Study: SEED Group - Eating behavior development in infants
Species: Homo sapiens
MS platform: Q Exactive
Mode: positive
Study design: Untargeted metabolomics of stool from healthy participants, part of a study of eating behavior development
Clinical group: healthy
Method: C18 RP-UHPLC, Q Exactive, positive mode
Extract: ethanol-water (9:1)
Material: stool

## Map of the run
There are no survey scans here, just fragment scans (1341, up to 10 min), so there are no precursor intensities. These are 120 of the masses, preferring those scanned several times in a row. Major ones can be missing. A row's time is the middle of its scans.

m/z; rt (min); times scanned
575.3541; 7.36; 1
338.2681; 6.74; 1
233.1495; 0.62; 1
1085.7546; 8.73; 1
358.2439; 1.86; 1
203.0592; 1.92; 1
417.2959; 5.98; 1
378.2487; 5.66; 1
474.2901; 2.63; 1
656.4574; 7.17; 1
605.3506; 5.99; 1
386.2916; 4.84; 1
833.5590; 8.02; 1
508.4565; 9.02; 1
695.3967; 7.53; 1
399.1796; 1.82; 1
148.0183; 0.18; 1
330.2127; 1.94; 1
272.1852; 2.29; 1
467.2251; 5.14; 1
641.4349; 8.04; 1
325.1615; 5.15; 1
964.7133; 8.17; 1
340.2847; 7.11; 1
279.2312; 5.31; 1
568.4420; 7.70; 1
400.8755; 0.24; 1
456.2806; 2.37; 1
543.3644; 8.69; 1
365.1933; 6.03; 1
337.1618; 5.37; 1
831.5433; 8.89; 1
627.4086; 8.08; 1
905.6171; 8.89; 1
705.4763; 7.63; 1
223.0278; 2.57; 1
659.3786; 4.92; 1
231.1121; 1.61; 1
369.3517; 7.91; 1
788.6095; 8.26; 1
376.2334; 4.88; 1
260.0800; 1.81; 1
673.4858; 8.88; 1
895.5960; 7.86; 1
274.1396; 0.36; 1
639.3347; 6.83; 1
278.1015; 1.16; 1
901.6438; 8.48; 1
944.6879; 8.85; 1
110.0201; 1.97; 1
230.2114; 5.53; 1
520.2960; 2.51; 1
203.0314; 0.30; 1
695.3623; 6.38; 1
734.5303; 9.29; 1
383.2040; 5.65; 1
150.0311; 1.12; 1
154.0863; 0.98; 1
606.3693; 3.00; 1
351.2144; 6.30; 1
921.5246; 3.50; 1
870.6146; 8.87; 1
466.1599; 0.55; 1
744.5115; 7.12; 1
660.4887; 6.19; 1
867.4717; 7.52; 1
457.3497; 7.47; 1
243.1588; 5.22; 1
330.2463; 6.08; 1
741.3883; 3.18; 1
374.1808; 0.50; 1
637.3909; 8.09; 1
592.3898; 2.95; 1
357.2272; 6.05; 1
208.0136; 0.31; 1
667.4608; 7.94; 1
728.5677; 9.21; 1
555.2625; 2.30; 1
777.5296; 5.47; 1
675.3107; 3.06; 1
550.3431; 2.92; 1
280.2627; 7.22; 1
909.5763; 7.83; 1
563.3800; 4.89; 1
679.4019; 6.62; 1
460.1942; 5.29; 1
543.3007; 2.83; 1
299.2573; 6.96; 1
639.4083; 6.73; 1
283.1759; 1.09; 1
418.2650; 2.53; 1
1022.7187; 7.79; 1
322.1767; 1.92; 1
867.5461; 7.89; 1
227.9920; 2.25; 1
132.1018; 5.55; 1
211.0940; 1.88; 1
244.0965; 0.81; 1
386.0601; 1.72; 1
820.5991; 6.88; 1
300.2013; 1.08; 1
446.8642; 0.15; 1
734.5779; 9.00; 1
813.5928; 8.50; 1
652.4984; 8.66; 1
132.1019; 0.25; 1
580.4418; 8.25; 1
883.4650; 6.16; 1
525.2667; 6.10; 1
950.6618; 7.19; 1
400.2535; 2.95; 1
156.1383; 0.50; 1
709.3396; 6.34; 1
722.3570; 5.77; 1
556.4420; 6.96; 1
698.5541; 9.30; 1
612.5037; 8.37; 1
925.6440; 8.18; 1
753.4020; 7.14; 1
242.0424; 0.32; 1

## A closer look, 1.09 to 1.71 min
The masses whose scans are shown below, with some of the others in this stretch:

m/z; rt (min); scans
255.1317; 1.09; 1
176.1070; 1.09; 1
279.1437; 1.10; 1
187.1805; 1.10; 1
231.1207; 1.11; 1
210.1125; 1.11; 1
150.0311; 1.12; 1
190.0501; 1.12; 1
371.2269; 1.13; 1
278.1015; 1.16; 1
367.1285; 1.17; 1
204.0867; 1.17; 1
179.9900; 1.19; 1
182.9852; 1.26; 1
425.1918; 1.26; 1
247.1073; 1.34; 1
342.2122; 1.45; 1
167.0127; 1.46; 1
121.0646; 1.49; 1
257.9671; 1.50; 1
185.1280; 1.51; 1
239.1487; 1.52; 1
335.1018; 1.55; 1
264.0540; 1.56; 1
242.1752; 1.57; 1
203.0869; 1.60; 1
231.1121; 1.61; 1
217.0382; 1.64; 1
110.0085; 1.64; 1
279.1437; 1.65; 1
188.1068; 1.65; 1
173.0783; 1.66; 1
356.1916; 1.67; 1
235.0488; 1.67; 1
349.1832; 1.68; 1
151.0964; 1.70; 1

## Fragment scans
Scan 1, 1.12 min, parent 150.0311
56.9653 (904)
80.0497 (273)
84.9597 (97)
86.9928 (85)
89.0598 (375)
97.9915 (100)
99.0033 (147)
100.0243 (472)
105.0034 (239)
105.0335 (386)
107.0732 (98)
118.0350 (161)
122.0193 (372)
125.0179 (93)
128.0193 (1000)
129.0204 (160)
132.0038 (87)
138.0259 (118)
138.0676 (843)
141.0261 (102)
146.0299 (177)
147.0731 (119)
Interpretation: Small ions: 89.0598 C4H9O2+. Formula: undetermined. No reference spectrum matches.

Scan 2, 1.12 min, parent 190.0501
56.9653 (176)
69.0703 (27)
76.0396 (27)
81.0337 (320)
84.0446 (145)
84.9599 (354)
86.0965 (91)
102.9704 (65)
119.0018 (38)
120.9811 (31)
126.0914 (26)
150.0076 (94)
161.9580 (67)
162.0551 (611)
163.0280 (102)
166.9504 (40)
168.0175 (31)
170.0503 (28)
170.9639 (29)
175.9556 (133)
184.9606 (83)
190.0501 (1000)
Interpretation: Tentatively Kynurenic acid, O=C(O)c1cc(=O)c2ccccc2[nH]1 (C10H7NO3, [M+H]+).

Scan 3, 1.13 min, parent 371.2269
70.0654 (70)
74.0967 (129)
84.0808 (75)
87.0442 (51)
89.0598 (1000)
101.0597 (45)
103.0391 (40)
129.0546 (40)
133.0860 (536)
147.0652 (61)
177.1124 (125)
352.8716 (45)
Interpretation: Likely Octaethylene glycol, OCCOCCOCCOCCOCCOCCOCCOCCO (C16H34O9, [M+H]+).
Candidates for C16H34O9 [M+H]+, with the chance of each:
- Octaethylene glycol, OCCOCCOCCOCCOCCOCCOCCOCCO: 0.88
- none of these: 0.12
Fragment ions:
- 87.0442 C4H7O2+
- 89.0598 C4H9O2+ from *CCOCCO
- 101.0597 C5H9O2+
- 103.0391 C4H7O3+
- 129.0546 C6H9O3+
- 147.0652 C6H11O4+
- 177.1124 C8H17O4+ from *CCOCCOCCOCCO

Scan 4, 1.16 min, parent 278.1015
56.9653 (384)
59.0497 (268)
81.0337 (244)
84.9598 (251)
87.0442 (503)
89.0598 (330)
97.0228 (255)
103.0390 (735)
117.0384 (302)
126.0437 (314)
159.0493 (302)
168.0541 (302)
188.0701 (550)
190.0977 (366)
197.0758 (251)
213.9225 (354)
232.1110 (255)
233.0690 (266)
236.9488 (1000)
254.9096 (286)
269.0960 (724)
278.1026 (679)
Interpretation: Small ions: 103.0390 C4H7O3+, 89.0598 C4H9O2+, 87.0442 C4H7O2+, 81.0337 C5H5O+, 59.0497 C3H7O+. Formula: undetermined. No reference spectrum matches.

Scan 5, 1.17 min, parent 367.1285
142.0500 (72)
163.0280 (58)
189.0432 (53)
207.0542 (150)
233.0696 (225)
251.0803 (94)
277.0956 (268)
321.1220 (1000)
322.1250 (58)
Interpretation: Mass differences fit CH2O2 to 321.1220. Small ions: 142.0500 C6H8NO3+. Ranked ion formulas (unconfirmed): C12H23N4O7S+, score 0.24. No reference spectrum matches.

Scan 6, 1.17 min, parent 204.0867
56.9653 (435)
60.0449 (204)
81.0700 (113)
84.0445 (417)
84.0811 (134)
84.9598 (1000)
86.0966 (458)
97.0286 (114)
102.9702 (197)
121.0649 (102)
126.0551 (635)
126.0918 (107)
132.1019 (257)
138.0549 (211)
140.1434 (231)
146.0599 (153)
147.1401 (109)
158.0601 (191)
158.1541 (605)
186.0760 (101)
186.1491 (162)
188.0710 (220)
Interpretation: The ion is C8H14NO5+.

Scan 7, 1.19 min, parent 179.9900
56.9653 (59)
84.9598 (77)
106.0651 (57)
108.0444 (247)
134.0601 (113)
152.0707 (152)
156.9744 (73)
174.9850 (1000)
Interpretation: Formula: undetermined. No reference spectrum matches.

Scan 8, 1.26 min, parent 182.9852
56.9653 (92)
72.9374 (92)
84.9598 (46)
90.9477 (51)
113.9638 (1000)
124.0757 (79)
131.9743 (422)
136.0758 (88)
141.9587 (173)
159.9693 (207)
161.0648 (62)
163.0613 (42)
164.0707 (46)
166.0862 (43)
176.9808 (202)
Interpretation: Likely inorganic or metal-containing ion.

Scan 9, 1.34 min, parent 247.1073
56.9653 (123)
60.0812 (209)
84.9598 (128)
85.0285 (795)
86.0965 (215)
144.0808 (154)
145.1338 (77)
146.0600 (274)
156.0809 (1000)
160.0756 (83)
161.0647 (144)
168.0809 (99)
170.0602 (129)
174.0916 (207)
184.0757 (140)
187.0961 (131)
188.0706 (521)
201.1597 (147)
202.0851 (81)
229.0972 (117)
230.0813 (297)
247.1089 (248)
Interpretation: C13H15N2O3+; most likely C13H14N2O3 as [M+H]+. No structure assigned. This scan alone may not settle the call.
Candidates for C13H14N2O3 [M+H]+, with the chance of each:
- 2-[[1-(1H-indol-3-yl)-1-oxopropan-2-yl]amino]acetic acid, CC(NCC(=O)O)C(=O)c1c[nH]c2ccccc12: 0.17
- 2-[[2-(1H-indol-3-yl)-2-oxoethyl]amino]propanoic acid, CC(NCC(=O)c1c[nH]c2ccccc12)C(=O)O: 0.12
- none of these: 0.71
Fragment ions:
- 60.0812 C3H10N+
- 85.0285 C4H5O2+
- 144.0808 C10H10N+
- 146.0600 C9H8NO+
- 156.0809 C11H10N+ (C2H5NO3 lost)
- 160.0756 C10H10NO+ (C3H5NO2 lost)
- 168.0809 C12H10N+ (CH5NO3 lost)
- 170.0602 C11H8NO+ (C2H7NO2 lost)
- 174.0916 C11H12NO+ (C2H3NO2 lost)
- 184.0757 C12H10NO+ (CH5NO2 lost)
- 188.0706 C11H10NO2+ (C2H5NO lost)
- 202.0851 C12H12NO2+ (CH3NO lost)
- 229.0972 C13H13N2O2+ (H2O lost)
- 230.0813 C13H12NO3+ (NH3 lost)
- 247.1089 C13H15N2O3+ precursor

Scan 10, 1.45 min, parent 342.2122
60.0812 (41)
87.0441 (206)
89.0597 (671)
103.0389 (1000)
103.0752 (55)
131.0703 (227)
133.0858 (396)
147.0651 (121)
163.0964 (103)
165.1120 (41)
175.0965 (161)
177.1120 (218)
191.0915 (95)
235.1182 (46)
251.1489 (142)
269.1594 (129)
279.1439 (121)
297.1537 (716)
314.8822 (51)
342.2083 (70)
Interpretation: [M+NH4]+ of C14H28O8; a weak lead is CCOC(=O)COCCOCCOCCOCCOCCO or something close to it.
Candidates for C14H28O8 [M+NH4]+, with the chance of each:
- CCOC(=O)COCCOCCOCCOCCOCCO: 0.42
- none of these: 0.58
Fragment ions:
- 87.0441 C4H7O2+
- 89.0597 C4H9O2+
- 103.0389 C4H7O3+
- 103.0752 C5H11O2+
- 131.0703 C6H11O3+
- 147.0651 C6H11O4+
- 163.0964 C7H15O4+
- 165.1120 C7H17O4+
- 175.0965 C8H15O4+
- 177.1120 C8H17O4+
- 251.1489 C11H23O6+ (C3H9NO2 lost)
- 269.1594 C11H25O7+ (C3H7NO lost)
- 279.1439 C12H23O7+
- 297.1537 C12H25O8+ (C2H7N lost)
- 342.2083 C14H32NO8+ precursor

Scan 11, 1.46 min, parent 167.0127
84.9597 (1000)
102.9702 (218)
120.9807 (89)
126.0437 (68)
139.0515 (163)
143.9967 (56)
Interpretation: Likely inorganic or metal-containing ion.

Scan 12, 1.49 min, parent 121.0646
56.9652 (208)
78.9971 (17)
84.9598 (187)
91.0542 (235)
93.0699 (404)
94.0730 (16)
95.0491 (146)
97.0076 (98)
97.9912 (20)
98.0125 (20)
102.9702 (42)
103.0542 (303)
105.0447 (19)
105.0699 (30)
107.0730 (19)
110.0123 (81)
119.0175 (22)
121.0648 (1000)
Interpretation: The ion is C8H9O+. This scan alone may not settle the call.
Fragment ions:
- 91.0542 C7H7+ (CH2O lost)
- 93.0699 C7H9+ (CO lost)
- 95.0491 C6H7O+ (C2H2 lost)
- 103.0542 C8H7+ (H2O lost)
- 121.0648 C8H9O+ precursor

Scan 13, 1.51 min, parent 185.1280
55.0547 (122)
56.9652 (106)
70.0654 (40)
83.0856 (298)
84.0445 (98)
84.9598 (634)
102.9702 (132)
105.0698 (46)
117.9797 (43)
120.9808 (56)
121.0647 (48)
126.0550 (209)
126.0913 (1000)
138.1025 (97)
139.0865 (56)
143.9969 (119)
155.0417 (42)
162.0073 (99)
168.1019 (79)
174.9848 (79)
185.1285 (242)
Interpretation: Ion formula probably C9H17N2O2+. This spectrum alone may not be enough to confirm it.
Fragment ions:
- 55.0547 C4H7+
- 70.0654 C4H8N+
- 83.0856 C6H11+
- 84.0445 C4H6NO+
- 105.0698 C8H9+
- 121.0647 C8H9O+
- 126.0550 C6H8NO2+ (C3H9N lost)
- 126.0913 C7H12NO+ (C2H5NO lost)
- 139.0865 C7H11N2O+ (C2H6O lost)
- 168.1019 C9H14NO2+ (NH3 lost)
- 185.1285 C9H17N2O2+ precursor

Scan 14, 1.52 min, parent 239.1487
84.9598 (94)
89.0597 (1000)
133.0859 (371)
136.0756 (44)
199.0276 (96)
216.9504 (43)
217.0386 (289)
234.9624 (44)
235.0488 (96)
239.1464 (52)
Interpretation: Likely pentaethylene glycol, OCCOCCOCCOCCOCCO (C10H22O6, [M+H]+). Likely class: Organooxygen compounds.
Candidates for C10H22O6 [M+H]+, with the chance of each:
- pentaethylene glycol, OCCOCCOCCOCCOCCO: 0.83
- none of these: 0.17
Fragment ions:
- 89.0597 C4H9O2+ from *CCOCCO
- 239.1464 C10H23O6+ precursor

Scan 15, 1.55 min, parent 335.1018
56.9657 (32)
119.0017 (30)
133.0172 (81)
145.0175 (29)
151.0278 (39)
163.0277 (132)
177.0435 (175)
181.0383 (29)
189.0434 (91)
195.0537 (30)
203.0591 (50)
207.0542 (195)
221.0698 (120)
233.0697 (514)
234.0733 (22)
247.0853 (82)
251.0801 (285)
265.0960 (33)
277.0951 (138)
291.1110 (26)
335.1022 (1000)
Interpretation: Likely metal adduct ion.

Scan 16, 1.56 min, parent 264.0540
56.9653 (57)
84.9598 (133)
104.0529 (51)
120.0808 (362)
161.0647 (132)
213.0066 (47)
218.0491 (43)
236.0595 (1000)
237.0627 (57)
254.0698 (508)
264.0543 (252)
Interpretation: Likely metal adduct ion.

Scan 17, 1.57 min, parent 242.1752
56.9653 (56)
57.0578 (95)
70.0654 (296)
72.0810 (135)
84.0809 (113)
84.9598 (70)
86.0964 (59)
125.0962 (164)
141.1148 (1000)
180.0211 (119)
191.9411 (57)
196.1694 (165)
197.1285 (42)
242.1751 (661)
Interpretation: Ion formula probably C13H24NO3+.
Fragment ions:
- 70.0654 C4H8N+
- 72.0810 C4H10N+
- 84.0809 C5H10N+
- 86.0964 C5H12N+
- 125.0962 C8H13O+
- 196.1694 C12H22NO+ (CH2O2 lost)
- 242.1751 C13H24NO3+ precursor

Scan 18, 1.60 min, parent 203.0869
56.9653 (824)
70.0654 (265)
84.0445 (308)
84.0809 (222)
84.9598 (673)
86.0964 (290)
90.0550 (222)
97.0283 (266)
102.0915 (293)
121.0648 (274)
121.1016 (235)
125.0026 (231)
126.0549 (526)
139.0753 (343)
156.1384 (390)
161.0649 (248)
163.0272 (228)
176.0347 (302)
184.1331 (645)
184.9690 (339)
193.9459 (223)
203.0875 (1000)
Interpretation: Small ions: 102.0915 C5H12NO+, 90.0550 C3H8NO2+, 86.0964 C5H12N+, 84.0809 C5H10N+, 84.0445 C4H6NO+, 70.0654 C4H8N+. Formula: undetermined. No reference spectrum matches.

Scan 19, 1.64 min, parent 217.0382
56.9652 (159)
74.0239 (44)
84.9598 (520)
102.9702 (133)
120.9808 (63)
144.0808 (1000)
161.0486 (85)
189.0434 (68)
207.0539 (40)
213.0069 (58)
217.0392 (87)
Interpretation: Reads as calcium adduct ion (CaC7H13O5+).

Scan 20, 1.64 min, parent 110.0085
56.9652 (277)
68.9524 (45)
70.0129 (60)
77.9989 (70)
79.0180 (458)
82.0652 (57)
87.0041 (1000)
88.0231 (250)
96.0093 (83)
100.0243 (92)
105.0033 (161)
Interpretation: Reads as magnesium adduct ion (MgC3H4NO2+).

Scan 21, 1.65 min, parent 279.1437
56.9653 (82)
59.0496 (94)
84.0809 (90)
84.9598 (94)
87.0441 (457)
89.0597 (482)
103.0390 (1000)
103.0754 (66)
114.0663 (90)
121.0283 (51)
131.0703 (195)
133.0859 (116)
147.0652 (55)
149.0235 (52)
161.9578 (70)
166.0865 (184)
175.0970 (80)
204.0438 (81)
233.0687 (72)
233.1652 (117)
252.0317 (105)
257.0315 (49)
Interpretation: Ion formula probably C12H23O7+. This scan alone may not settle the call.
Candidates for C12H22O7 [M+H]+, with the chance of each:
- 1,4,7,10,13,16-hexaoxacyclooctadecan-2-one, O=C1COCCOCCOCCOCCOCCO1: 0.26
- none of these: 0.74
Fragment ions:
- 59.0496 C3H7O+
- 87.0441 C4H7O2+
- 89.0597 C4H9O2+
- 103.0390 C4H7O3+
- 103.0754 C5H11O2+
- 121.0283 C7H5O2+
- 131.0703 C6H11O3+
- 147.0652 C6H11O4+
- 149.0235 C8H5O3+
- 175.0970 C8H15O4+

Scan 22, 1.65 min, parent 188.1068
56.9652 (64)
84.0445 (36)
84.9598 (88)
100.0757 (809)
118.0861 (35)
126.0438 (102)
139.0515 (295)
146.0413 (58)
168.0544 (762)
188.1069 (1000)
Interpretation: Ion formula probably C12H14NO+. This scan alone may not settle the call.

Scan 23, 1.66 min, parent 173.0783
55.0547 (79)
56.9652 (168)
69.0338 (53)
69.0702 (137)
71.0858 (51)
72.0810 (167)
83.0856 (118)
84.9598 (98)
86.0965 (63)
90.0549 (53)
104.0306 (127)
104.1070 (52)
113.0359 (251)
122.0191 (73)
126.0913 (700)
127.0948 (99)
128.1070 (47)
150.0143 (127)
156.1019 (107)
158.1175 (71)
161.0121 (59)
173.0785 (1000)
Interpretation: Ion formula probably C6H14NaO4+. Much of the strong signal is not assigned to this ion.

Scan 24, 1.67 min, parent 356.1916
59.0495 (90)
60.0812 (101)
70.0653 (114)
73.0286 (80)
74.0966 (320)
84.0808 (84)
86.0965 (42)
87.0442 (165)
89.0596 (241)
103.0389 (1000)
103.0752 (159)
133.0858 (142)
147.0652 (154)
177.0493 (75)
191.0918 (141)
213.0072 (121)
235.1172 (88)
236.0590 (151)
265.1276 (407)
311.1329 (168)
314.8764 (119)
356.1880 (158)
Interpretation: Ion formula probably C14H30NO9+.
Fragment ions:
- 59.0495 C3H7O+
- 73.0286 C3H5O2+
- 87.0442 C4H7O2+
- 89.0596 C4H9O2+
- 103.0389 C4H7O3+
- 103.0752 C5H11O2+
- 147.0652 C6H11O4+
- 191.0918 C8H15O5+
- 235.1172 C10H19O6+
- 265.1276 C11H21O7+ (C3H9NO2 lost)
- 311.1329 C12H23O9+ (C2H7N lost)
- 356.1880 C14H30NO9+ precursor

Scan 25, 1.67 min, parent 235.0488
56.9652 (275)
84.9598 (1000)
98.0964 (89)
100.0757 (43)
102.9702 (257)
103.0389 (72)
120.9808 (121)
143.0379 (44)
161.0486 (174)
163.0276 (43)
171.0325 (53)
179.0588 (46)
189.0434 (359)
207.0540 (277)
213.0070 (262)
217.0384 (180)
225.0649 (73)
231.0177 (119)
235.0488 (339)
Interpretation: Reads as calcium adduct ion (CaC7H15O6+).

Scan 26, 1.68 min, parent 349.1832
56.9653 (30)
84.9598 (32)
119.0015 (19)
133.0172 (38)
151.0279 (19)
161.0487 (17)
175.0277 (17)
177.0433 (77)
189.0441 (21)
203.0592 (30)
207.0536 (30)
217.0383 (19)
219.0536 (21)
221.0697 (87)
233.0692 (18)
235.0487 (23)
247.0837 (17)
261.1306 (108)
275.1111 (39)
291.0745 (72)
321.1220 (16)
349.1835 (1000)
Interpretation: Reads as calcium adduct ion (CaC14H33N2O3S+).

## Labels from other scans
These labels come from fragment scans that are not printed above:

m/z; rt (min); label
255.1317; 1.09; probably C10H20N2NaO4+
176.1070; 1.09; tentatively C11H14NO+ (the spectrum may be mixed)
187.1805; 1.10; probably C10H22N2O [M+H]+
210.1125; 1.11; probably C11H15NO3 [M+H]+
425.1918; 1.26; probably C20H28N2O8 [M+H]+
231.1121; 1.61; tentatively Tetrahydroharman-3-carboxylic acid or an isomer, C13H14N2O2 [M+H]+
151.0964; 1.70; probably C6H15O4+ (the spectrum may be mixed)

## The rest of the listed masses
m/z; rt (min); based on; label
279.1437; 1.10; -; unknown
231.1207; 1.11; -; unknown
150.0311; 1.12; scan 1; unknown
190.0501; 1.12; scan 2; tentatively Kynurenic acid, C10H7NO3 [M+H]+
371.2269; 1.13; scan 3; likely Octaethylene glycol, C16H34O9 [M+H]+, usually a lab contaminant
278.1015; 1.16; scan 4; unknown
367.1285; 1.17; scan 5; unknown
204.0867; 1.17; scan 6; probably C8H14NO5+
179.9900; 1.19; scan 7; unknown
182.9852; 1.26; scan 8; probably an inorganic or metal-containing ion
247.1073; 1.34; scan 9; probably C13H14N2O3 [M+H]+
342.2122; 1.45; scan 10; tentatively CCOC(=O)COCCOCCOCCOCCOCCO or an isomer, C14H28O8 [M+NH4]+, usually a lab contaminant
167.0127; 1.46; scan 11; probably an inorganic or metal-containing ion
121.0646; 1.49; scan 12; probably C8H9O+
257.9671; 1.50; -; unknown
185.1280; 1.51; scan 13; tentatively C9H17N2O2+
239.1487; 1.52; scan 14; likely pentaethylene glycol, C10H22O6 [M+H]+, usually a lab contaminant
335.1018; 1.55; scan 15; probably a metal adduct ion
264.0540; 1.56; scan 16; probably a metal adduct ion
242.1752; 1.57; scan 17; tentatively C13H24NO3+
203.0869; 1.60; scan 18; unknown
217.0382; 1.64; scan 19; probably a calcium adduct ion
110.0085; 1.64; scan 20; probably a magnesium adduct ion
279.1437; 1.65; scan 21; tentatively C12H23O7+
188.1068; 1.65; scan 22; tentatively C12H14NO+
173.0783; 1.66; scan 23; tentatively C6H14NaO4+ (the spectrum may be mixed)
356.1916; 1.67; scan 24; tentatively C14H30NO9+
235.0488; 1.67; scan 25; probably a calcium adduct ion
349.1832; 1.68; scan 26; probably a calcium adduct ion